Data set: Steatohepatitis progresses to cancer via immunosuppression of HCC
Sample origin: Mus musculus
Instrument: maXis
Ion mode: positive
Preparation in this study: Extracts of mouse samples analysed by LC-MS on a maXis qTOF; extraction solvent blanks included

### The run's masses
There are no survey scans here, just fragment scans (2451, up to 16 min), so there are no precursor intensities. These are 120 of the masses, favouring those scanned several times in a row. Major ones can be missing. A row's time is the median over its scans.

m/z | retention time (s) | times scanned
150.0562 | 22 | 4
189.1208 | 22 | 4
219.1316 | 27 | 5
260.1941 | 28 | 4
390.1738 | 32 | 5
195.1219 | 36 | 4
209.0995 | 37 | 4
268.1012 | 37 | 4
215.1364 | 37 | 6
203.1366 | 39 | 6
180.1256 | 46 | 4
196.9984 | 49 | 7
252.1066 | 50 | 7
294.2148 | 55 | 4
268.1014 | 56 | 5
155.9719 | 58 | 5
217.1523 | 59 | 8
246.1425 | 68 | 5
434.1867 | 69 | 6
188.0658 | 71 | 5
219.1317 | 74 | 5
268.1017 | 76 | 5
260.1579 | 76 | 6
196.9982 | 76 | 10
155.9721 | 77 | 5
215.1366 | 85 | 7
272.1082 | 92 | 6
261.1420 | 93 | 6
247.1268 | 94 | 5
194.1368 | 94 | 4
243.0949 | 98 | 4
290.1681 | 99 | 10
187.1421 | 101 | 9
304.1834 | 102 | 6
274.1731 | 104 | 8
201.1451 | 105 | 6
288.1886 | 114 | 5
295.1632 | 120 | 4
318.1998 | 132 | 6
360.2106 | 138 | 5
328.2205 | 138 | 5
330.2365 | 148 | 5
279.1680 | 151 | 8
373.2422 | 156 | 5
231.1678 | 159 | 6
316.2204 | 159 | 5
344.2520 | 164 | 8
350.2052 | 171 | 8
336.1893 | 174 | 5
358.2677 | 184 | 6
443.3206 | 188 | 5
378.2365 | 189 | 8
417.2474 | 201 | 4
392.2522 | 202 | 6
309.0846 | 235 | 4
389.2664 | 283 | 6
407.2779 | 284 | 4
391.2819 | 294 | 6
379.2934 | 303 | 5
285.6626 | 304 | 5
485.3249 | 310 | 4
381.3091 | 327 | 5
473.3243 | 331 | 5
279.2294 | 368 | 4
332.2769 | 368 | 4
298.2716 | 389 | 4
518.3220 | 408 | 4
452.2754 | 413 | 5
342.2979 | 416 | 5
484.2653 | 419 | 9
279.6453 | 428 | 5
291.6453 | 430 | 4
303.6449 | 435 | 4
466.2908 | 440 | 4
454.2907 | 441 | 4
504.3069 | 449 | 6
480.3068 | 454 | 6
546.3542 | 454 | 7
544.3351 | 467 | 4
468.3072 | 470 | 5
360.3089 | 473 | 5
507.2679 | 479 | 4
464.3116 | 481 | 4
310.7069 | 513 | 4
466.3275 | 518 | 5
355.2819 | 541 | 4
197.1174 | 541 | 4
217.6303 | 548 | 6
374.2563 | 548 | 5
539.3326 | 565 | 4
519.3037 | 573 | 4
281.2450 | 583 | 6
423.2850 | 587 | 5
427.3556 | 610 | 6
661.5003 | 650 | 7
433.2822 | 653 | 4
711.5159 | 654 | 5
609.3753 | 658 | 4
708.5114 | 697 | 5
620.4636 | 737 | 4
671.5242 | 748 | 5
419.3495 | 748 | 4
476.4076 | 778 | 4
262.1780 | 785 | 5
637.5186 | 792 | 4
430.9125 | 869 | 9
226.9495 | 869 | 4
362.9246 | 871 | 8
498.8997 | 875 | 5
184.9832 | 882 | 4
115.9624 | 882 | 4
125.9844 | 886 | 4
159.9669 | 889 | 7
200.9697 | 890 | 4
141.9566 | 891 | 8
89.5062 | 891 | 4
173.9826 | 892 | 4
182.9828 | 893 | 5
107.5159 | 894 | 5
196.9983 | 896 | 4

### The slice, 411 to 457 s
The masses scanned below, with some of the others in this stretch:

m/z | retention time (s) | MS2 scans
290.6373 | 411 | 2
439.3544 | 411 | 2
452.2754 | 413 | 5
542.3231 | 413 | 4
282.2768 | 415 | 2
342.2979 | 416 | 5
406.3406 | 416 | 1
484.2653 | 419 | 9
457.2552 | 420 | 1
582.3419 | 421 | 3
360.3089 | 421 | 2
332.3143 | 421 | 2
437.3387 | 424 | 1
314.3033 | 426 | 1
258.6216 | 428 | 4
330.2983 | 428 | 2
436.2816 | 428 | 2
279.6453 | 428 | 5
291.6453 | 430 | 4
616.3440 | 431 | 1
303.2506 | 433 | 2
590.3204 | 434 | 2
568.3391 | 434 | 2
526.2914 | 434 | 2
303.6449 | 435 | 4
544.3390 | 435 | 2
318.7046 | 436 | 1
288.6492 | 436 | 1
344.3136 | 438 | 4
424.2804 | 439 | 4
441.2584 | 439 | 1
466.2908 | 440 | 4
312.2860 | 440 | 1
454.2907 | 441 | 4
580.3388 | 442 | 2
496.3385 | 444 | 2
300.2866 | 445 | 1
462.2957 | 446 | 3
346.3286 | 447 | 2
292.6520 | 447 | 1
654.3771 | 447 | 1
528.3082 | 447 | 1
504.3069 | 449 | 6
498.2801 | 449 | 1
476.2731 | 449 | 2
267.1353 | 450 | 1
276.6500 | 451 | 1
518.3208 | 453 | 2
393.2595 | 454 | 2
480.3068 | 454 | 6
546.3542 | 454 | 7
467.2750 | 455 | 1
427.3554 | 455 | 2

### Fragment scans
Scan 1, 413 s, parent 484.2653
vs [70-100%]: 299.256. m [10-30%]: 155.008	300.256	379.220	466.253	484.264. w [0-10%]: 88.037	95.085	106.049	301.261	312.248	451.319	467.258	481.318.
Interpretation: Tentatively the lipid LPS 15:0 (C21H42NO9P, [M+H]+).
Annotated peaks: m/z 484.264 C21H43NO9P+ (precursor); m/z 466.253 C21H41NO8P+ loss of H2O; m/z 300.256 C17H34NO3+; m/z 299.256 C18H35O3+; m/z 106.049 C3H8NO3+; m/z 88.037 C3H6NO2+

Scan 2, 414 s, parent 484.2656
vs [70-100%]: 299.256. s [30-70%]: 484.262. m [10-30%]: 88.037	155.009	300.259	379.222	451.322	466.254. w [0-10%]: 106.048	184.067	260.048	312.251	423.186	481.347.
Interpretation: Tentatively the lipid LPS 15:0 (C21H42NO9P, [M+H]+).
Annotated peaks: m/z 484.262 C21H43NO9P+ (precursor); m/z 466.254 C21H41NO8P+ loss of H2O; m/z 379.222 C18H36O6P+; m/z 312.251 C18H34NO3+; m/z 299.256 C18H35O3+; m/z 155.009 C3H8O5P+

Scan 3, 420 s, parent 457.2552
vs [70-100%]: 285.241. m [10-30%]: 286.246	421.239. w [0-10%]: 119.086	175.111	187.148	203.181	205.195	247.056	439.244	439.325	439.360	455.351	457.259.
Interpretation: Tentatively the lipid LPG 14:0 (C20H41O9P, [M+H]+).
Annotated peaks: m/z 457.259 C20H42O9P+ (precursor); m/z 439.244 C20H40O8P+ loss of H2O; m/z 285.241 C17H33O3+; m/z 205.195 C15H25+; m/z 187.148 C14H19+; m/z 175.111 C12H15O+; m/z 119.086 C9H11+

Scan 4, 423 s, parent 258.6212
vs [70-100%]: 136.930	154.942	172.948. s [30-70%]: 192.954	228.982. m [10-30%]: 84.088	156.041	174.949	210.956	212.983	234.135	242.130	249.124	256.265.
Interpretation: Reads as inorganic or metal-containing ion. This scan alone may not settle the call.

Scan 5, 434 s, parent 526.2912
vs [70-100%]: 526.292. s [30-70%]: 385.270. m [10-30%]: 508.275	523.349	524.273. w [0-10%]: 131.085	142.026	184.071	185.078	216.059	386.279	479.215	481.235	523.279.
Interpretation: The ion is C27H45NO7P+.

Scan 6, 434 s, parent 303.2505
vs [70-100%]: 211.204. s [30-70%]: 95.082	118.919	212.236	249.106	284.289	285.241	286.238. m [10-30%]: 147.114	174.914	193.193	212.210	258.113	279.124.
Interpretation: Ion formula probably C17H35O4+. Much of the strong signal is not assigned to this ion.

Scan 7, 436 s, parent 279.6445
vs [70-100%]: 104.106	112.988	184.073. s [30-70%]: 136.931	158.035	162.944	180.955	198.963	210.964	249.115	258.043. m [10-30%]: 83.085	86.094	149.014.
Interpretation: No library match. Formula: undetermined.

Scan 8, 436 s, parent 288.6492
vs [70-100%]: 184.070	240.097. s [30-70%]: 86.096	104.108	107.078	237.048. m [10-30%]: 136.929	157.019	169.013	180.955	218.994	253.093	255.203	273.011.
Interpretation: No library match. Formula: undetermined. Small ions: 86.096 C5H12N+.

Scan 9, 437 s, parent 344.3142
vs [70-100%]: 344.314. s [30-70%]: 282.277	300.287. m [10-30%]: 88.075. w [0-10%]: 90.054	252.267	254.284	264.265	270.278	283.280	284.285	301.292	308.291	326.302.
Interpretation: C20H42NO3+; most likely C20H41NO3 as [M+H]+. No structure assigned.
Candidates for C20H41NO3 [M+H]+, with the chance of each: 4-(hydroxymethyl)-2-methyl-6-tetradecyl-1,3-oxazinan-5-ol, CCCCCCCCCCCCCCC1OC(C)NC(CO)C1O 0.10; not listed 0.90
Annotated peaks: m/z 344.314 C20H42NO3+ (precursor); m/z 326.302 C20H40NO2+ loss of H2O; m/z 300.287 C18H38NO2+ loss of C2H4O; m/z 282.277 C18H36NO+ loss of C2H6O2; m/z 270.278 C17H36NO+ loss of C3H6O2; m/z 254.284 C17H36N+ loss of C3H6O3; m/z 252.267 C17H34N+ loss of C3H8O3; m/z 88.075 C4H10NO+

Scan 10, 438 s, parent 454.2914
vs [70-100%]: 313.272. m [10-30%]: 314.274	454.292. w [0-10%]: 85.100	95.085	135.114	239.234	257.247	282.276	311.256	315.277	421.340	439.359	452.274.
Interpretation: lysophosphatidylethanolamine; LPE 16:0; C21H44NO7P; [M+H]+.
Annotated peaks: m/z 454.292 C21H45NO7P+ (precursor); m/z 313.272 C19H37O3+; m/z 311.256 C19H35O3+; m/z 282.276 C18H36NO+

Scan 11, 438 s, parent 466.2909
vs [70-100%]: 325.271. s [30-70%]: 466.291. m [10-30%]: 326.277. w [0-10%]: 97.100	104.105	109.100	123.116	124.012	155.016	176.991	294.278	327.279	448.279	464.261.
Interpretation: LPE 17:1, C22H44NO7P, [M+H]+; lysophosphatidylethanolamine by its class-specific fragments.
Annotated peaks: m/z 466.291 C22H45NO7P+ (precursor); m/z 325.271 C20H37O3+; m/z 294.278 C19H36NO+; m/z 109.100 C8H13+

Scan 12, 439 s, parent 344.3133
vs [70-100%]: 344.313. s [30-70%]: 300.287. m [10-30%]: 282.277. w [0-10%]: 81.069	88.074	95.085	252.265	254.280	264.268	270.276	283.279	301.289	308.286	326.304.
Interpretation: C20H42NO3+; most likely C20H41NO3 as [M+H]+. No structure assigned.
Candidates for C20H41NO3 [M+H]+, with the chance of each: 4-(hydroxymethyl)-2-methyl-6-tetradecyl-1,3-oxazinan-5-ol, CCCCCCCCCCCCCCC1OC(C)NC(CO)C1O 0.10; not listed 0.90
Annotated peaks: m/z 344.313 C20H42NO3+ (precursor); m/z 326.304 C20H40NO2+ loss of H2O; m/z 300.287 C18H38NO2+ loss of C2H4O; m/z 282.277 C18H36NO+ loss of C2H6O2; m/z 264.268 C18H34N+; m/z 88.074 C4H10NO+

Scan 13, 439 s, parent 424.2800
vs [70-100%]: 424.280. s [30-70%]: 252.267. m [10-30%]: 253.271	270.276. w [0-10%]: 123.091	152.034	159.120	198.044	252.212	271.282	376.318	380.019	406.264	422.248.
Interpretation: Ion formula probably C20H43NO6P+. This scan alone may not settle the call.
Annotated peaks: m/z 424.280 C20H43NO6P+ (precursor); m/z 252.267 C17H34N+; m/z 152.034 C7H6NO3+

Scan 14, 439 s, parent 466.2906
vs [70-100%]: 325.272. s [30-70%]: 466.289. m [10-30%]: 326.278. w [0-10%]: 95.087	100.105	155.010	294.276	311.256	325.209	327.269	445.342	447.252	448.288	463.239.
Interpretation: LPE 17:1, C22H44NO7P, [M+H]+; lysophosphatidylethanolamine by its class-specific fragments.
Annotated peaks: m/z 466.289 C22H45NO7P+ (precursor); m/z 325.272 C20H37O3+; m/z 311.256 C19H35O3+; m/z 294.276 C19H36NO+; m/z 95.087 C7H11+

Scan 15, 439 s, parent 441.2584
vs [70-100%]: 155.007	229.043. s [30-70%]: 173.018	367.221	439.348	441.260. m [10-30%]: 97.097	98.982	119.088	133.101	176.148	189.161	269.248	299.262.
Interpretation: Ion formula probably C20H42O8P+. This scan alone may not settle the call. Much of the strong signal is not assigned to this ion.

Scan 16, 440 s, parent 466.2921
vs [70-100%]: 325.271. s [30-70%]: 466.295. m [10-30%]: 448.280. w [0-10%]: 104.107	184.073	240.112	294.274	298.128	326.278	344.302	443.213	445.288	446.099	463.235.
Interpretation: The ion is C22H45NO7P+.
Annotated peaks: m/z 466.295 C22H45NO7P+ (precursor); m/z 448.280 C22H43NO6P+ loss of H2O; m/z 325.271 C20H37O3+; m/z 184.073 C5H15NO4P+; m/z 104.107 C5H14NO+

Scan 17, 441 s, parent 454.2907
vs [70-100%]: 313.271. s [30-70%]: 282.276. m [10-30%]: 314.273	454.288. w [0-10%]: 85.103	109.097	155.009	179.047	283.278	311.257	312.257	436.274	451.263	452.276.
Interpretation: LPE 16:0, C21H44NO7P, [M+H]+; lysophosphatidylethanolamine by its class-specific fragments.
Annotated peaks: m/z 454.288 C21H45NO7P+ (precursor); m/z 313.271 C19H37O3+; m/z 155.009 C3H8O5P+

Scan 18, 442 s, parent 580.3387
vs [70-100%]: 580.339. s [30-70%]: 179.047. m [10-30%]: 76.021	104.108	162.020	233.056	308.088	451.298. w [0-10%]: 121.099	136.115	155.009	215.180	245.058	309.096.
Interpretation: C30H50N3O6S+; most likely C30H49N3O6S as [M+H]+. No structure assigned.
Candidates for C30H49N3O6S [M+H]+, with the chance of each: CC(C)=CCCC(C)=CCCC(C)=CCCC(C)=CCSCC(NC(=O)CCC(N)C(=O)O)C(=O)NCC(=O)O 0.38; CC(C)=CCCC(C)=CCCC(C)=CCCC(C)=CCNC(CCC(=O)NC(CS)C(=O)NCC(=O)O)C(=O)O 0.18; not listed 0.44
Annotated peaks: m/z 580.339 C30H50N3O6S+ (precursor); m/z 451.298 C25H43N2O3S+; m/z 309.096 C19H17O2S+; m/z 233.056 C11H9N2O4+; m/z 215.180 C16H23+; m/z 155.009 C5H3N2O4+; m/z 121.099 C4H13N2O2+; m/z 104.108 C5H14NO+; m/z 76.021 C2H6NS+

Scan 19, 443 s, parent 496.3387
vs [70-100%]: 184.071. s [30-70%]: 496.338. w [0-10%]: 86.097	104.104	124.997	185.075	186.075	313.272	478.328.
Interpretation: The ion is C24H51NO7P+. Likely class: Glycerophospholipids.

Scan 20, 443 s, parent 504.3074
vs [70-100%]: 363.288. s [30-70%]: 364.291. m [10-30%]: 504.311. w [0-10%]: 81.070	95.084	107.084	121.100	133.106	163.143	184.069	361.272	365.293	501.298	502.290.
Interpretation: The ion is C25H47NO7P+. Likely class: Glycerophospholipids.
Annotated peaks: m/z 504.311 C25H47NO7P+ (precursor); m/z 363.288 C23H39O3+; m/z 361.272 C23H37O3+

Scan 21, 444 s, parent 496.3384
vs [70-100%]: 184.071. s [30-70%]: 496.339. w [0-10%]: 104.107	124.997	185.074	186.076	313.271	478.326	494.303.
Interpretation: The ion is C24H51NO7P+. This scan alone may not settle the call.

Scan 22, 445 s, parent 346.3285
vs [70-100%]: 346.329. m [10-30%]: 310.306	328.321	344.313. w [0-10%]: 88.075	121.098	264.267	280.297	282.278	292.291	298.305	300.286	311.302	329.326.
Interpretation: The ion is C20H44NO3+. This scan alone may not settle the call.

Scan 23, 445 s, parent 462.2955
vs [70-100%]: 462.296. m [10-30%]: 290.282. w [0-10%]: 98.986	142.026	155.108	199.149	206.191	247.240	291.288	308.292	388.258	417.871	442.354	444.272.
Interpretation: Tentatively the lipid LPE O-18:3 (C23H44NO6P, [M+H]+). This scan alone may not settle the call.
Annotated peaks: m/z 462.296 C23H45NO6P+ (precursor); m/z 388.258 C20H39NO4P+ loss of C3H6O2; m/z 308.292 C20H38NO+; m/z 290.282 C20H36N+; m/z 247.240 C18H31+; m/z 206.191 C14H24N+; m/z 199.149 C15H19+; m/z 155.108 C9H15O2+; m/z 142.026 C2H9NO4P+

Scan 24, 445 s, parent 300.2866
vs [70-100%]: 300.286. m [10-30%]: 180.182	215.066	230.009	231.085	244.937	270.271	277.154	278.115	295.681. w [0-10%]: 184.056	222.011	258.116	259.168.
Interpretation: Ion formula probably C18H38NO2+. This scan alone may not settle the call.

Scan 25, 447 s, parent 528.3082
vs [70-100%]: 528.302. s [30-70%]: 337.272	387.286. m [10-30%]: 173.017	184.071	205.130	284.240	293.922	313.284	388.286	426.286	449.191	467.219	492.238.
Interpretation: Ion formula probably C27H47NO7P+.

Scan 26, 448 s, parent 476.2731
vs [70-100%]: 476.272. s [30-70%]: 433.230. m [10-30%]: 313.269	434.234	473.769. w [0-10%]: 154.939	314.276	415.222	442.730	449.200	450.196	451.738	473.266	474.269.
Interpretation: Likely the lipid LPE 16:0 (C21H44NO7P, [M+Na]+).
Annotated peaks: m/z 476.272 C21H44NNaO7P+ (precursor); m/z 433.230 C19H39NaO7P+ loss of C2H5N; m/z 415.222 C19H37NaO6P+ loss of C2H7NO

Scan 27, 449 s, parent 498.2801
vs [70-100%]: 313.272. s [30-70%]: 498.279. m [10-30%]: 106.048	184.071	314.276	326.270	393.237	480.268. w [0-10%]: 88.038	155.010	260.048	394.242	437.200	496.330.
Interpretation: Tentatively the lipid LPS 16:0 (C22H44NO9P, [M+H]+).
Annotated peaks: m/z 498.279 C22H45NO9P+ (precursor); m/z 480.268 C22H43NO8P+ loss of H2O; m/z 393.237 C19H38O6P+; m/z 326.270 C19H36NO3+; m/z 313.272 C19H37O3+; m/z 155.010 C3H8O5P+; m/z 106.048 C3H8NO3+; m/z 88.038 C3H6NO2+

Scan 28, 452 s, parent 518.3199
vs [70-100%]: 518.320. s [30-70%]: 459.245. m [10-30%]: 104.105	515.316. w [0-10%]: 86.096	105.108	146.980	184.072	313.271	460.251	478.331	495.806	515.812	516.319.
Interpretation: Level 3: C24H50NO7P | [M+Na]+ | LPC 16:0 or isomer. (lysophosphatidylcholine).
Annotated peaks: m/z 518.320 C24H50NNaO7P+ (precursor); m/z 459.245 C21H41NaO7P+ loss of C3H9N; m/z 313.271 C19H37O3+; m/z 104.105 C5H14NO+; m/z 86.096 C5H12N+

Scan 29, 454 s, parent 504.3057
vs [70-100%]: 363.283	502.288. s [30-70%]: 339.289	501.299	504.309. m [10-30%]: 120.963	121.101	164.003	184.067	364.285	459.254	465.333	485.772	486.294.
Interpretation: The ion is C25H47NO7P+. This scan alone may not settle the call.

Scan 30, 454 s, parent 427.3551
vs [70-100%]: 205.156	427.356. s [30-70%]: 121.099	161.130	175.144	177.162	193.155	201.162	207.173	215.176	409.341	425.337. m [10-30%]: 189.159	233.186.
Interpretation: The ion is C29H47O2+. This scan alone may not settle the call. Much of the strong signal is not assigned to this ion.

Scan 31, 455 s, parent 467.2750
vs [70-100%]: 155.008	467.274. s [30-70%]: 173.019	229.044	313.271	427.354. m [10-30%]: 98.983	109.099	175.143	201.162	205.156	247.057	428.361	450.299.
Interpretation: Ion formula probably C22H44O8P+. This scan alone may not settle the call.

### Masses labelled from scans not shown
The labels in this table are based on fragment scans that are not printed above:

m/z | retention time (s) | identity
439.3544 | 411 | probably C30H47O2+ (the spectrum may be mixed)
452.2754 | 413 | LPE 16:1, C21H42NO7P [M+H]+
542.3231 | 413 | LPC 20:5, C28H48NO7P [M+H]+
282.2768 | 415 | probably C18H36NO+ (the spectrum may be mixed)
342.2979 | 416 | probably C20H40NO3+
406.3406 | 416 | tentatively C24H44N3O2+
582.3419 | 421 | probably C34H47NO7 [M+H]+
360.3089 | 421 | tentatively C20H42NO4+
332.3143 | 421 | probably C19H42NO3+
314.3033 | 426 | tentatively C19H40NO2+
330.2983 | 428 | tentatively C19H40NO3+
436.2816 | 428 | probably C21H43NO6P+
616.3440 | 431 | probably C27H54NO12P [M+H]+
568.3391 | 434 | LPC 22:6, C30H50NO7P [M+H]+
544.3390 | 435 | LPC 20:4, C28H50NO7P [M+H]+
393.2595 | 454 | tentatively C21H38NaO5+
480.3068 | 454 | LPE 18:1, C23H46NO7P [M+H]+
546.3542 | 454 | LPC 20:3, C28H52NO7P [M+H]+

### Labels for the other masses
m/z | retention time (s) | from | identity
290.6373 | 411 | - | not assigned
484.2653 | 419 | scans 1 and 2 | tentatively LPS 15:0, C21H42NO9P [M+H]+
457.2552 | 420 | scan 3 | tentatively LPG 14:0, C20H41O9P [M+H]+
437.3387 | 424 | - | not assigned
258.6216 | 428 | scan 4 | probably an inorganic or metal-containing ion
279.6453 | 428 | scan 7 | not assigned
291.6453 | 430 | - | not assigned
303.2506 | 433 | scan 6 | tentatively C17H35O4+ (the spectrum may be mixed)
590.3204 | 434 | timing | probably [M+Na]+ of the molecule that gives 568.3391 (LPC 22:6)
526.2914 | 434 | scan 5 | probably C27H45NO7P+
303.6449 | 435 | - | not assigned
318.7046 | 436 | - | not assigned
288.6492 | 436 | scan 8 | not assigned
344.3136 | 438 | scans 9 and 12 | probably C20H41NO3 [M+H]+
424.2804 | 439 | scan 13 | tentatively C20H43NO6P+
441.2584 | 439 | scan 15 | tentatively C20H42O8P+ (the spectrum may be mixed)
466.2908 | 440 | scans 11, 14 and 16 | LPE 17:1, C22H44NO7P [M+H]+
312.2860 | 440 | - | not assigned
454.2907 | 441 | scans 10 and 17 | LPE 16:0, C21H44NO7P [M+H]+
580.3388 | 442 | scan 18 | probably C30H49N3O6S [M+H]+
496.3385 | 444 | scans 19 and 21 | C24H51NO7P+
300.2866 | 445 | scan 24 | tentatively C18H38NO2+
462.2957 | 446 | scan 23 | tentatively LPE O-18:3, C23H44NO6P [M+H]+
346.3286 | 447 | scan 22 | probably C20H44NO3+
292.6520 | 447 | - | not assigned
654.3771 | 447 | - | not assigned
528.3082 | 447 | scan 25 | tentatively C27H47NO7P+
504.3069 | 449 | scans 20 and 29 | C25H47NO7P+
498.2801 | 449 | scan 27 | tentatively LPS 16:0, C22H44NO9P [M+H]+
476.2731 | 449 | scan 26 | likely LPE 16:0, C21H44NO7P [M+Na]+
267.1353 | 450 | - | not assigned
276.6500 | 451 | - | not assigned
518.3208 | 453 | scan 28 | tentatively LPC 16:0 or an isomer, C24H50NO7P [M+Na]+
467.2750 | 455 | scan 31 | tentatively C22H44O8P+
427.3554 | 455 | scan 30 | probably C29H47O2+ (the spectrum may be mixed)

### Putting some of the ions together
- At 434 s, 2 masses probably come from one molecule, LPC 22:6 (C30H50NO7P): 568.3391 [M+H]+ and 590.3204 [M+Na]+.